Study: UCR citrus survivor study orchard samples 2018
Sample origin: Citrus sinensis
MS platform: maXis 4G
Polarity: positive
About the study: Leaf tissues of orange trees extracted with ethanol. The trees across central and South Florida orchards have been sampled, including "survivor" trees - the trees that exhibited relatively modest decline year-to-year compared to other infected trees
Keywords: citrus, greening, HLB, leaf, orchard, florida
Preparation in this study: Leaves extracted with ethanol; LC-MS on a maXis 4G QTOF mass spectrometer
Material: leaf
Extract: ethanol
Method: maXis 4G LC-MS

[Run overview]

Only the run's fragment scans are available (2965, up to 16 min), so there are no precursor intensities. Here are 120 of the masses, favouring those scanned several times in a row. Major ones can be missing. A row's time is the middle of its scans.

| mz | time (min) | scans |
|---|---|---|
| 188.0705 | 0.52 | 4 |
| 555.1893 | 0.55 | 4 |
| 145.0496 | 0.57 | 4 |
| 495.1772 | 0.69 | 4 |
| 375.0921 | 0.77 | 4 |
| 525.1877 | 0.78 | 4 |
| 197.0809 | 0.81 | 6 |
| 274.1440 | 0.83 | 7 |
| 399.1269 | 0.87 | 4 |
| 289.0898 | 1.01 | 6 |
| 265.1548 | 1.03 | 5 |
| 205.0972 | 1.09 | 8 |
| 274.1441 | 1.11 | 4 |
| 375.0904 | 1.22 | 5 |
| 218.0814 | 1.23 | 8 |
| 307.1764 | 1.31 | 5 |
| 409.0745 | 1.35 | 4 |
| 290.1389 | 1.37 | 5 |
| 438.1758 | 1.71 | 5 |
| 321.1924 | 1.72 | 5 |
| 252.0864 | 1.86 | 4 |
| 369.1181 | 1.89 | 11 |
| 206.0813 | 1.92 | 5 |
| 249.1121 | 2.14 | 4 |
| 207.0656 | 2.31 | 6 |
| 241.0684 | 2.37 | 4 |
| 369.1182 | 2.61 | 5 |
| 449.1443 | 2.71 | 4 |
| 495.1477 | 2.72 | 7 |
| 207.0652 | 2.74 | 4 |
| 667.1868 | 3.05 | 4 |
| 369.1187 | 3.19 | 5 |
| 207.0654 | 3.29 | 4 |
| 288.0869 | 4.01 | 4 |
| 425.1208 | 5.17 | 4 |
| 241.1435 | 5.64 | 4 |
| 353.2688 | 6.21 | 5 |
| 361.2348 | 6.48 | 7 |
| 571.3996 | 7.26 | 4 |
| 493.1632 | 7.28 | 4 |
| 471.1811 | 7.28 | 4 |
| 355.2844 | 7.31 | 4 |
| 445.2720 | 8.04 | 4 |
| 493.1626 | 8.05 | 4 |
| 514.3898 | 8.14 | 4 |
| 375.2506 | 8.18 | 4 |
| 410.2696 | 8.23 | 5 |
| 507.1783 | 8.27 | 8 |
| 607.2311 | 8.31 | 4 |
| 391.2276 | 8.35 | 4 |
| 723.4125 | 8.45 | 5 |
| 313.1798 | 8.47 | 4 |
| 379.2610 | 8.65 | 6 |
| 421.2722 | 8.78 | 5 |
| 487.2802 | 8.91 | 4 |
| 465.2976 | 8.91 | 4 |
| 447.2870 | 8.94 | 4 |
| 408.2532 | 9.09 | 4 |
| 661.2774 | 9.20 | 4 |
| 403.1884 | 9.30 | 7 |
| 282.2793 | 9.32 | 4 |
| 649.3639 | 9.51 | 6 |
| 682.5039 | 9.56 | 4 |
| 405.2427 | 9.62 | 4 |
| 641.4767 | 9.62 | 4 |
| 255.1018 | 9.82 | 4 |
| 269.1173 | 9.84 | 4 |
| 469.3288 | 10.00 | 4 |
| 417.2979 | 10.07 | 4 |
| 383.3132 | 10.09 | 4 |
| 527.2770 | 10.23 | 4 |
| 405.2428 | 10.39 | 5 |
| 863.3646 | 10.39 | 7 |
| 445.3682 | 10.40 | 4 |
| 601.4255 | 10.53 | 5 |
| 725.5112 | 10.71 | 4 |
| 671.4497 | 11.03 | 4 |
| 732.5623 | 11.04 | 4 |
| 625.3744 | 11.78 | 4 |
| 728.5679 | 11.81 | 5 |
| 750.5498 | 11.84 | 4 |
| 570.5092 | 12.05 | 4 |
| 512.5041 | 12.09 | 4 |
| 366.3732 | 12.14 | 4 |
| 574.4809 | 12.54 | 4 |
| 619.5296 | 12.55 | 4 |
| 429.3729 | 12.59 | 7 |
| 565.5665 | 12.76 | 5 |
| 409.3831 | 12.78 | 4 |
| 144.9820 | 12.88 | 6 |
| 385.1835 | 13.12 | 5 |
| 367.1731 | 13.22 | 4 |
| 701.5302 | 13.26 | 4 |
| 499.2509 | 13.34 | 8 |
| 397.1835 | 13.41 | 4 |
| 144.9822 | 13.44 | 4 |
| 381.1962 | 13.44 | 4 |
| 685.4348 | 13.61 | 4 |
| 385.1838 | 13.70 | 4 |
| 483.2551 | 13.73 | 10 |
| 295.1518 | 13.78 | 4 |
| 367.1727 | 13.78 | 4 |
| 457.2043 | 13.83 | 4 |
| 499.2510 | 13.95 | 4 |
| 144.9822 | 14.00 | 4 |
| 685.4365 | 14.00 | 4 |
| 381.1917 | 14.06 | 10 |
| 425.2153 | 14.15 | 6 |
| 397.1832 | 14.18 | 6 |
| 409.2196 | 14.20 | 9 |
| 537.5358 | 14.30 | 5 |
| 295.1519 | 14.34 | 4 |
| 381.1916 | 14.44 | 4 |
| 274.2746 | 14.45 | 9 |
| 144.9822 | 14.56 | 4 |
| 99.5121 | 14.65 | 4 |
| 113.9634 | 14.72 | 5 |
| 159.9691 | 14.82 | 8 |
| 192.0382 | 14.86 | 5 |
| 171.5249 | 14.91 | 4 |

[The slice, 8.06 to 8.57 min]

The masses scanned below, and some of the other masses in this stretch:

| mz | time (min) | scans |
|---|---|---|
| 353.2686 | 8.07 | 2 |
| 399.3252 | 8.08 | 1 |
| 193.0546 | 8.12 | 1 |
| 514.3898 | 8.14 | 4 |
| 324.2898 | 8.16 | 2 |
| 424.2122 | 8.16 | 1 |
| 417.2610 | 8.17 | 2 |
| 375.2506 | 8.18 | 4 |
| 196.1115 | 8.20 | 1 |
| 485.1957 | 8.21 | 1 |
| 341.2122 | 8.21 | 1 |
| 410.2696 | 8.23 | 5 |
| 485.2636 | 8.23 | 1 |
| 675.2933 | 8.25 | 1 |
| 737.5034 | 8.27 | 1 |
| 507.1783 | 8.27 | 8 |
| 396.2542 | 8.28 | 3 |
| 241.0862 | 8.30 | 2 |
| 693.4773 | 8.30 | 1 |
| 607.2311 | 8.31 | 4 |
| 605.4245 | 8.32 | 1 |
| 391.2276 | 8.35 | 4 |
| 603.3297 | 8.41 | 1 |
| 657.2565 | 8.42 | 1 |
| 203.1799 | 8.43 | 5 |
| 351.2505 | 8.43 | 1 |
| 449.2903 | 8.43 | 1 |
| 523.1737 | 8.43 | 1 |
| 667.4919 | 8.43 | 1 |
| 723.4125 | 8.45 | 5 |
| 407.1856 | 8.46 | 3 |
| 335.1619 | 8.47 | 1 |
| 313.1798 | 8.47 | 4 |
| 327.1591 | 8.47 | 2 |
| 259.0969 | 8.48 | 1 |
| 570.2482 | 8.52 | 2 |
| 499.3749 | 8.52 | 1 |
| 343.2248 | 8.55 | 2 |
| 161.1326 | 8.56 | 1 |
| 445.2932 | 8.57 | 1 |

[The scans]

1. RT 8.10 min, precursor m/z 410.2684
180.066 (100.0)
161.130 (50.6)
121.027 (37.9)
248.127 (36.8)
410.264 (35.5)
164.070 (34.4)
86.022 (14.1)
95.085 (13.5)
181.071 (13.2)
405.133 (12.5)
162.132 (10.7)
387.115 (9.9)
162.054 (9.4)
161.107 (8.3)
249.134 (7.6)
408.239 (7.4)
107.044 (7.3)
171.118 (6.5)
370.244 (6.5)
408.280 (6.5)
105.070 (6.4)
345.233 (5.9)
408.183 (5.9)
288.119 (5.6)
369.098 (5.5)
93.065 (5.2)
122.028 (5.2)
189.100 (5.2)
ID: Low-mass fragments fit 161.107 C10H13N2+, 95.085 C7H11+.

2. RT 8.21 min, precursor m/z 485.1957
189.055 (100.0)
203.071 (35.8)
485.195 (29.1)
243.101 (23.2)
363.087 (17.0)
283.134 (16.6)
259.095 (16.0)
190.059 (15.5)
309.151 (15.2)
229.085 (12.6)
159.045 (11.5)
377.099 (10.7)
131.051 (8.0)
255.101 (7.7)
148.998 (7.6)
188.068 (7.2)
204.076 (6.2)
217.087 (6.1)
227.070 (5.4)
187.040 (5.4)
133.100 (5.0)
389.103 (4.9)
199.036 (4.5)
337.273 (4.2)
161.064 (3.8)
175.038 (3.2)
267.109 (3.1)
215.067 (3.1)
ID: Ion C30H29O6+, likely [M+H]+ of C30H28O6; structure open. Class: Coumarins and derivatives.
Assigned peaks: 485.195: C30H29O6+ precursor; 389.103: C23H17O6+ loss of C7H12; 255.101: C16H15O3+; 243.101: C15H15O3+; 229.085: C14H13O3+; 227.070: C14H11O3+; 203.071: C12H11O3+; 189.055: C11H9O3+

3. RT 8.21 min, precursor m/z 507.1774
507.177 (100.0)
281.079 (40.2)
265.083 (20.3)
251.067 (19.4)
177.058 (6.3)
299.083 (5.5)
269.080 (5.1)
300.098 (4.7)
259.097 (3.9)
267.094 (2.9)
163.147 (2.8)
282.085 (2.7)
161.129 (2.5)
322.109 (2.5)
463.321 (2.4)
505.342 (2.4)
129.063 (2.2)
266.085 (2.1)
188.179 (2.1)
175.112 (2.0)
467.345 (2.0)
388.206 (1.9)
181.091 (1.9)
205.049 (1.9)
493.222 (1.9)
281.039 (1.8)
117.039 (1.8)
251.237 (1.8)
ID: Appears at about the same time as scan 2, and together they fit one molecule, C30H28O6, as [M+H]+ there and [M+Na]+ here. That would make the ion C30H28NaO6+.
Assigned peaks: 507.177: C30H28NaO6+ precursor; 281.079: C15H14NaO4+; 269.080: C16H13O4+; 265.083: C15H14NaO3+; 259.097: C15H15O4+; 251.067: C14H12NaO3+; 205.049: C11H9O4+; 175.112: C12H15O+; 163.147: C12H19+

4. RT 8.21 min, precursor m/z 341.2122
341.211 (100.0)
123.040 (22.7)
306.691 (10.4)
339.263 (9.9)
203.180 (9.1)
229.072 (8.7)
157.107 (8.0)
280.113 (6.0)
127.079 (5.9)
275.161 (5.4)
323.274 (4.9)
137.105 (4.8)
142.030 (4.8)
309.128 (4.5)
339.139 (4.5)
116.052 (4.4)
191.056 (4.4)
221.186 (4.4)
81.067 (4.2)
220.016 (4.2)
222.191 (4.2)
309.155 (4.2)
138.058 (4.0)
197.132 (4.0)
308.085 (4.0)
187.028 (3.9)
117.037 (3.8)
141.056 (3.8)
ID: Tentative composition C22H29O3+. A better scan would help confirm this.

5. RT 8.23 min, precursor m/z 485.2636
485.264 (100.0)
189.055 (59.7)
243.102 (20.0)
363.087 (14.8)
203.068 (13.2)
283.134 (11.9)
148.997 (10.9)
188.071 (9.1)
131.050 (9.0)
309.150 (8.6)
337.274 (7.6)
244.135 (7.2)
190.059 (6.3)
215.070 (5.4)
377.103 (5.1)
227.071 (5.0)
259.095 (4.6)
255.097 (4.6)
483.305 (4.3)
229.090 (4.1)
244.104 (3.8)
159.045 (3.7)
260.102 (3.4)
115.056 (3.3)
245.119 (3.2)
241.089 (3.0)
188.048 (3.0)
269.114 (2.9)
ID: Tentatively CCCCCC=CCC=CCCCCCCCC(=O)OCC(O)COP(=O)(O)OCC or a related isomer (C23H43O7P, [M+Na]+). A better scan would help confirm this.
Assigned peaks: 485.264: C23H43NaO7P+ precursor; 337.274: C21H37O3+ loss of C2H6NaO4P; 269.114: C10H22O6P+; 243.102: C15H15O3+; 215.070: C13H11O3+; 189.055: C11H9O3+; 148.997: C2H7NaO4P+; 131.050: C9H7O+

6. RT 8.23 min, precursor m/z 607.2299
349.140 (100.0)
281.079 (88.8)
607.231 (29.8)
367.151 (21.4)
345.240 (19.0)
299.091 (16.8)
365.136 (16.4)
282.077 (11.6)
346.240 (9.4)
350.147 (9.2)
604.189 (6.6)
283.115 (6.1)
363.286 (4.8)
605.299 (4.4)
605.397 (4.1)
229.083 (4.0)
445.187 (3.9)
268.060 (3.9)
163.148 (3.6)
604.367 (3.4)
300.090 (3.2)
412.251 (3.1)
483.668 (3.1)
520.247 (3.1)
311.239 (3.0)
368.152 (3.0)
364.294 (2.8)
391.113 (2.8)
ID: Tentative composition C35H36NaO8+.
Assigned peaks: 607.231: C35H36NaO8+ precursor; 367.151: C20H24NaO5+; 365.136: C20H22NaO5+; 349.140: C20H22NaO4+; 299.091: C17H15O5+; 283.115: C12H20NaO6+; 281.079: C15H14NaO4+

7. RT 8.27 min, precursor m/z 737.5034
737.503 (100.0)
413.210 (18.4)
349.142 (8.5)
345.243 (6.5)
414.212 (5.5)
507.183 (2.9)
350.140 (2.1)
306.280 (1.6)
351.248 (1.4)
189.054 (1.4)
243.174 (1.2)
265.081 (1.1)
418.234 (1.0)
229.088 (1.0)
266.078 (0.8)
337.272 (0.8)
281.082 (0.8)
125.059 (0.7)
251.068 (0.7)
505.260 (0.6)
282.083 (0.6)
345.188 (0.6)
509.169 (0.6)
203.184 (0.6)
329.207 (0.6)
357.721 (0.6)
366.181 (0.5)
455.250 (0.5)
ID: Tentative composition C36H74NaO13+. This ion alone may not settle the call.

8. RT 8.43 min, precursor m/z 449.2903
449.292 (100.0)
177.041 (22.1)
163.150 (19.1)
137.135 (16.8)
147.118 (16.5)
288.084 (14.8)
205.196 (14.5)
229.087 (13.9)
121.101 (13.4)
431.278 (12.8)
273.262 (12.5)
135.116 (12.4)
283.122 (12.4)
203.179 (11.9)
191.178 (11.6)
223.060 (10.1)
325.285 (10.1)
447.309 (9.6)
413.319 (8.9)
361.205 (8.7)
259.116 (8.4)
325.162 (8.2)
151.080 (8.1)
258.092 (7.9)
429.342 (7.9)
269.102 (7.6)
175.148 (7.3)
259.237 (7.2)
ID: Tentative composition C26H41O6+. A better scan would help confirm this.

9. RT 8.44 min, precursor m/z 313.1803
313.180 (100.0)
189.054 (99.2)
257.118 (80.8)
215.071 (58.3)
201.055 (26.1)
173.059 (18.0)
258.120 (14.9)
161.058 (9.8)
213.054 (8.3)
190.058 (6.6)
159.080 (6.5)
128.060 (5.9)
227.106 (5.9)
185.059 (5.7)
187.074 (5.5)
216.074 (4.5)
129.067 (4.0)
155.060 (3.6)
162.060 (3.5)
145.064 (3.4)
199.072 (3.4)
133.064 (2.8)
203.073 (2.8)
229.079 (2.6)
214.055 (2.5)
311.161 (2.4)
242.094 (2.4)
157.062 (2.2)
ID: Ion C20H25O3+, likely [M+H]+ of C20H24O3; structure open.
Assigned peaks: 313.180: C20H25O3+ precursor; 257.118: C16H17O3+ loss of C4H8; 227.106: C15H15O2+ loss of C5H10O; 213.054: C13H9O3+ loss of C7H16; 201.055: C12H9O3+ loss of C8H16; 189.054: C11H9O3+ loss of C9H16; 185.059: C12H9O2+ loss of C8H16O; 173.059: C11H9O2+ loss of C9H16O; 159.080: C11H11O+ loss of C9H14O2

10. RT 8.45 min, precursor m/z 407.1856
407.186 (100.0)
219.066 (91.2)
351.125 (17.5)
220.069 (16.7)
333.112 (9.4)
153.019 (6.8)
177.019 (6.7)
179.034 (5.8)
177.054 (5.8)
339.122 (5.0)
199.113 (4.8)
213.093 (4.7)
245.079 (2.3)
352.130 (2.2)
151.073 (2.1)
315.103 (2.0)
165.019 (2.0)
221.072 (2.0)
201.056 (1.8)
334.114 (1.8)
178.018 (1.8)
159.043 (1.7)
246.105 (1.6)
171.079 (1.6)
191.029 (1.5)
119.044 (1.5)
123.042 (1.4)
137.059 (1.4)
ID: Ion C25H27O5+, likely [M+H]+ of C25H26O5; structure open. A better scan would help confirm this.
Chance of each structure for C25H26O5 [M+H]+: CC(C)=CCc1cccc(C2CC(=O)c3c(O)cc4c(c3O2)C=CC(C)(C)O4)c1O: 22%; COc1cc2c(c(O)c1C(=O)C=Cc1ccc(O)cc1)C=CC(C)(CC=C(C)C)O2: 5%; CC(C)=CCc1cc(C2CC(=O)c3c(cc4c(c3O)C=CC(C)(C)O4)O2)ccc1O: 4%; CC(C)=CCc1cc(C2CC(=O)c3c(O)cc4c(c3O2)C=CC(C)(C)O4)ccc1O: 4%; something else: 65%
Assigned peaks: 407.186: C25H27O5+ precursor; 339.122: C20H19O5+ loss of C5H8; 333.112: C21H17O4+ loss of C4H10O; 219.066: C12H11O4+ loss of C13H16O; 179.034: C9H7O4+; 177.054: C10H9O3+; 177.019: C9H5O4+; 153.019: C7H5O4+

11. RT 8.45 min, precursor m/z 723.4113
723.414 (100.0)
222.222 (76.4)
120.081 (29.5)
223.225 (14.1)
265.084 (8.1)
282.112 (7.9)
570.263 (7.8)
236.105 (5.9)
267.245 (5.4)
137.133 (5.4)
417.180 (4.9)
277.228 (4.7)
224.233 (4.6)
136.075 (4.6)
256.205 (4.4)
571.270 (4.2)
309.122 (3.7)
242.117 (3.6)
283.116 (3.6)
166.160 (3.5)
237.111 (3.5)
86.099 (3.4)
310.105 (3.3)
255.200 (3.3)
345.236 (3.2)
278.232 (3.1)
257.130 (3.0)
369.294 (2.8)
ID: Low-mass fragments fit 137.133 C10H17+, 120.081 C8H10N+. Often a marker: 120.081 (phenylalanine immonium); isomers are possible.

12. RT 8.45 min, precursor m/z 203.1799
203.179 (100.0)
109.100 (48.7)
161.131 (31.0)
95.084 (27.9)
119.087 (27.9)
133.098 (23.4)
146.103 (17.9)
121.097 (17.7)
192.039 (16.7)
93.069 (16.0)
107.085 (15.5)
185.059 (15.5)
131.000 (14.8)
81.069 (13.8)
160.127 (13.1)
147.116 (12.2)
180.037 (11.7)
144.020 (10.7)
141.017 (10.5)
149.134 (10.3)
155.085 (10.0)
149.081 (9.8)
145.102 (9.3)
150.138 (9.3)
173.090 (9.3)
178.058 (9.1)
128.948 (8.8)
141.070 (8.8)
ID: The ion is C15H23+.

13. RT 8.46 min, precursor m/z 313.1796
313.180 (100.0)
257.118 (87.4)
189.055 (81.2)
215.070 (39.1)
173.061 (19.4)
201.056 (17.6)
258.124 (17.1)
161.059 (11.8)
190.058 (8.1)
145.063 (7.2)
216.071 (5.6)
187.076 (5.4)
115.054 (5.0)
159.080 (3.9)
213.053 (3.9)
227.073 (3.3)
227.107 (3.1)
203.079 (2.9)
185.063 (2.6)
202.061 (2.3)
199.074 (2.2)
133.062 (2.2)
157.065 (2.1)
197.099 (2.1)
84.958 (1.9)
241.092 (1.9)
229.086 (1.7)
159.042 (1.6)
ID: Ion C20H25O3+, likely [M+H]+ of C20H24O3; structure open.

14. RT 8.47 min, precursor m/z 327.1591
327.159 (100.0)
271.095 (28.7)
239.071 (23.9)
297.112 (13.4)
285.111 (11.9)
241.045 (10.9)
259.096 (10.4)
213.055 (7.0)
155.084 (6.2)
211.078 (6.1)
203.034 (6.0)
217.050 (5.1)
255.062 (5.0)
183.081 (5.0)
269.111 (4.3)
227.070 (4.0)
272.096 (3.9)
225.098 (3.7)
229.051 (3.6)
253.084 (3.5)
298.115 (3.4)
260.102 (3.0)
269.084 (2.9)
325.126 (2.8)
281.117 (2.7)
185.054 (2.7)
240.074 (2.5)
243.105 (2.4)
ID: Ion C20H23O4+, likely [M+H]+ of C20H22O4; structure open.
Chance of each structure for C20H22O4 [M+H]+: Dentatin, C=CC(C)(C)c1c2c(c(OC)c3ccc(=O)oc13)C=CC(C)(C)O2: 29%; C=CC(C)(C)c1c(OC)c2c(c3ccc(=O)oc13)OC(C)(C)C=C2: 17%; something else: 54%
Assigned peaks: 327.159: C20H23O4+ precursor; 297.112: C18H17O4+ loss of C2H6; 285.111: C17H17O4+ loss of C3H6; 281.117: C18H17O3+ loss of C2H6O; 271.095: C16H15O4+ loss of C4H8; 259.096: C15H15O4+ loss of C5H8; 239.071: C15H11O3+ loss of C5H12O; 227.070: C14H11O3+ loss of C6H12O; 217.050: C12H9O4+ loss of C8H14; 213.055: C13H9O3+ loss of C7H14O; 203.034: C11H7O4+ loss of C9H16; 183.081: C13H11O+ loss of C7H12O3

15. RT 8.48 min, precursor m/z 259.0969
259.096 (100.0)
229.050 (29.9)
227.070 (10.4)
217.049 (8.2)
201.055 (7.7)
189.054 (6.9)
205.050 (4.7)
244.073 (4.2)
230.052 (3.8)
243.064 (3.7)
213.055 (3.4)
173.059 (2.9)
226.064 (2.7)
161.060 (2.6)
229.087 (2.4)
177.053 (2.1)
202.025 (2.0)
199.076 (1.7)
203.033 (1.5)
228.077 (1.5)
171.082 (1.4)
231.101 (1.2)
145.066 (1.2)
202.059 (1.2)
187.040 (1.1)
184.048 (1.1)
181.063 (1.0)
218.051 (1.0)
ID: The ion is C15H15O4+.
Assigned peaks: 259.096: C15H15O4+ precursor; 244.073: C14H12O4+•; 243.064: C14H11O4+ loss of CH4; 231.101: C14H15O3+ loss of CO; 229.050: C13H9O4+ loss of C2H6; 227.070: C14H11O3+ loss of CH4O; 217.049: C12H9O4+ loss of C3H6; 213.055: C13H9O3+ loss of C2H6O; 205.050: C11H9O4+ loss of C4H6; 203.033: C11H7O4+ loss of C4H8; 201.055: C12H9O3+ loss of C3H6O; 189.054: C11H9O3+ loss of C4H6O; 173.059: C11H9O2+ loss of C4H6O2; 161.060: C10H9O2+ loss of C5H6O2

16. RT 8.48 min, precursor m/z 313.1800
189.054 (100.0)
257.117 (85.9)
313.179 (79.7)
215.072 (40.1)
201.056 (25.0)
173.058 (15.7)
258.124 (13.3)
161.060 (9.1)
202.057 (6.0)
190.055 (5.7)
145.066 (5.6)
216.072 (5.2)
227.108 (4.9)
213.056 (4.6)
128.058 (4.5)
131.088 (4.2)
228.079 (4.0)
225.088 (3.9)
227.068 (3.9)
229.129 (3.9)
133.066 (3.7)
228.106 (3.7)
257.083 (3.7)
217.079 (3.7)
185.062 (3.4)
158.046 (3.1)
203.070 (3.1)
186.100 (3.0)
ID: Ion C20H25O3+, likely [M+H]+ of C20H24O3; structure open. A better scan would help confirm this.
Chance of each structure for C20H24O3 [M+H]+: CC(C)=CCCC(C)=CCc1c(O)c2c(C)cccc2oc1=O: 4%; 7-hydroxy-2-methyl-6,8-bis(3-methylbut-2-enyl)chromen-4-one, CC(C)=CCc1cc2c(=O)cc(C)oc2c(CC=C(C)C)c1O: 3%; 7-methoxy-3,6-bis(3-methylbut-2-enyl)chromen-2-one, COc1cc2oc(=O)c(CC=C(C)C)cc2cc1CC=C(C)C (in silico): 3%; something else: 90%
Assigned peaks: 313.179: C20H25O3+ precursor; 258.124: C16H18O3+•; 257.117: C16H17O3+ loss of C4H8; 189.054: C11H9O3+ loss of C9H16; 161.060: C10H9O2+ loss of C10H16O

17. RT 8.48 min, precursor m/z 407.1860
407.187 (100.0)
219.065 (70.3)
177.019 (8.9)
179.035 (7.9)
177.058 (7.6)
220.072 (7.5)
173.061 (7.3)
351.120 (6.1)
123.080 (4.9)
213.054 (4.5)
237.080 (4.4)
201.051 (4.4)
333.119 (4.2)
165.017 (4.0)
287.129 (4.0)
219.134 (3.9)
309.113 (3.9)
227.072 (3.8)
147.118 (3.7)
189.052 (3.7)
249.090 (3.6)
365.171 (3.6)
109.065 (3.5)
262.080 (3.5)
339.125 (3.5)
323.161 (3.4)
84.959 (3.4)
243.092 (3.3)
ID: Ion C25H27O5+, likely [M+H]+ of C25H26O5; structure open. A better scan would help confirm this.
Chance of each structure for C25H26O5 [M+H]+: CC(C)=CCc1cccc(C2CC(=O)c3c(O)cc4c(c3O2)C=CC(C)(C)O4)c1O: 22%; COc1cc2c(c(O)c1C(=O)C=Cc1ccc(O)cc1)C=CC(C)(CC=C(C)C)O2: 5%; CC(C)=CCc1cc(C2CC(=O)c3c(cc4c(c3O)C=CC(C)(C)O4)O2)ccc1O: 4%; CC(C)=CCc1cc(C2CC(=O)c3c(O)cc4c(c3O2)C=CC(C)(C)O4)ccc1O: 4%; something else: 65%
Assigned peaks: 407.187: C25H27O5+ precursor; 309.113: C19H17O4+ loss of C6H10O; 249.090: C17H13O2+ loss of C8H14O3; 220.072: C12H12O4+•; 219.065: C12H11O4+ loss of C13H16O; 213.054: C13H9O3+ loss of C12H18O2; 165.017: C8H5O4+; 123.080: C8H11O+; 109.065: C7H9O+

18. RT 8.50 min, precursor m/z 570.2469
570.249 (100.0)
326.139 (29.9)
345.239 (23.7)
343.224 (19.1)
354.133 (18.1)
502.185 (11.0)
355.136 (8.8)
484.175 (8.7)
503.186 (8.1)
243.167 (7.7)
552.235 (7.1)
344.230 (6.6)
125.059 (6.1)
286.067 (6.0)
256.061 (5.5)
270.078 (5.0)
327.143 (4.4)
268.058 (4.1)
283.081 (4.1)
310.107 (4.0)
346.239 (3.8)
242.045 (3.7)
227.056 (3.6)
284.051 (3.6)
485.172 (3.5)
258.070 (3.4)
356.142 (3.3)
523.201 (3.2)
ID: Neutral losses: H2O to 552.235, C5H8 to 502.185.

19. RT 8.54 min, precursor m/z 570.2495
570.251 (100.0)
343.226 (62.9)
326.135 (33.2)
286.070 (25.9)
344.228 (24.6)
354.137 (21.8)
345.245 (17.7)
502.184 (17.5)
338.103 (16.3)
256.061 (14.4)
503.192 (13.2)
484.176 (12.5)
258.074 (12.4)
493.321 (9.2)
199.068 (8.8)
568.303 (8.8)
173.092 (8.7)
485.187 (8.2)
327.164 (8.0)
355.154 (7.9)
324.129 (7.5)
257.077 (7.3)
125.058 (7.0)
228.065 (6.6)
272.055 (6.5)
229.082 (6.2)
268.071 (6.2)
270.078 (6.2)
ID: Low-mass fragments fit 173.092 C7H13N2O3+.

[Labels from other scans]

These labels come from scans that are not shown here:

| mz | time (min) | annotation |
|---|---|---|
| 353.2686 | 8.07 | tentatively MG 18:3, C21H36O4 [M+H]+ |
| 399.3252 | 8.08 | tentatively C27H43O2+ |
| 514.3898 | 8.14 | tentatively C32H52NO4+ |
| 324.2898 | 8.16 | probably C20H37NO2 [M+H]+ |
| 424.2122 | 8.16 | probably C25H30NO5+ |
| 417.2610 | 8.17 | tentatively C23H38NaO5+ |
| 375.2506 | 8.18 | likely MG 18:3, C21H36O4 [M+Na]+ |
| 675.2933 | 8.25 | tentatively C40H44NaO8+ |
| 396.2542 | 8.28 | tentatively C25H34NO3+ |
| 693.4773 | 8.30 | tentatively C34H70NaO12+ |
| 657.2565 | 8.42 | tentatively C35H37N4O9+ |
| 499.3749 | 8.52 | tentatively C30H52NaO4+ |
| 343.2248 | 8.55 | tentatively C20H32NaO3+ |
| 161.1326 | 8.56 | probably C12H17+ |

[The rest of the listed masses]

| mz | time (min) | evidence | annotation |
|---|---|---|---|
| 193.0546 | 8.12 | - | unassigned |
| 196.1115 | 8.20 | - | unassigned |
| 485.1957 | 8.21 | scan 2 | probably C30H28O6 [M+H]+ |
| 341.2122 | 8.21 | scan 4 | tentatively C22H29O3+ |
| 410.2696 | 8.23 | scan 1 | unassigned |
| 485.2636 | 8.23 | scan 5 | tentatively CCCCCC=CCC=CCCCCCCCC(=O)OCC(O)COP(=O)(O)OCC or an isomer, C23H43O7P [M+Na]+ |
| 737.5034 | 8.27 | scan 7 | tentatively C36H74NaO13+ |
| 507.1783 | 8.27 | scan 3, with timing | probably [M+Na]+ of the molecule that gives 485.1957 (C30H28O6) |
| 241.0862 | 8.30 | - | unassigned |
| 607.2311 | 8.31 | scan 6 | tentatively C35H36NaO8+ |
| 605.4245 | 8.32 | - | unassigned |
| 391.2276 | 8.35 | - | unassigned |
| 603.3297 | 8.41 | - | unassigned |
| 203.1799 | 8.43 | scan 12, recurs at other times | probably C15H23+ (perhaps background, or a peak's tail) |
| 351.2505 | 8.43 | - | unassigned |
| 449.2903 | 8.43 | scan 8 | tentatively C26H41O6+ |
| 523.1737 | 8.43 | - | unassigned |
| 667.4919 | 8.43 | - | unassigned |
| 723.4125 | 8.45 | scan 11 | unassigned |
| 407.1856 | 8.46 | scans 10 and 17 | probably C25H26O5 [M+H]+ |
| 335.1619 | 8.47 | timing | probably [M+Na]+ of the molecule that gives 313.1798 (C20H24O3) |
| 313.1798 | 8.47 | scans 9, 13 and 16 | probably C20H24O3 [M+H]+ |
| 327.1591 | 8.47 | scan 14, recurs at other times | probably C20H22O4 [M+H]+ (perhaps background, or a peak's tail) |
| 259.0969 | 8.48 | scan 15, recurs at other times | C15H15O4+ (perhaps background, or a peak's tail) |
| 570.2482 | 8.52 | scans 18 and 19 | unassigned |
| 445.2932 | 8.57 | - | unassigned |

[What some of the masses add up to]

- At 8.21 min, 2 masses probably come from one molecule, C30H28O6: 485.1957 [M+H]+ and 507.1783 [M+Na]+.
- At 8.47 min, 2 masses probably come from one molecule, C20H24O3: 313.1798 [M+H]+ and 335.1619 [M+Na]+.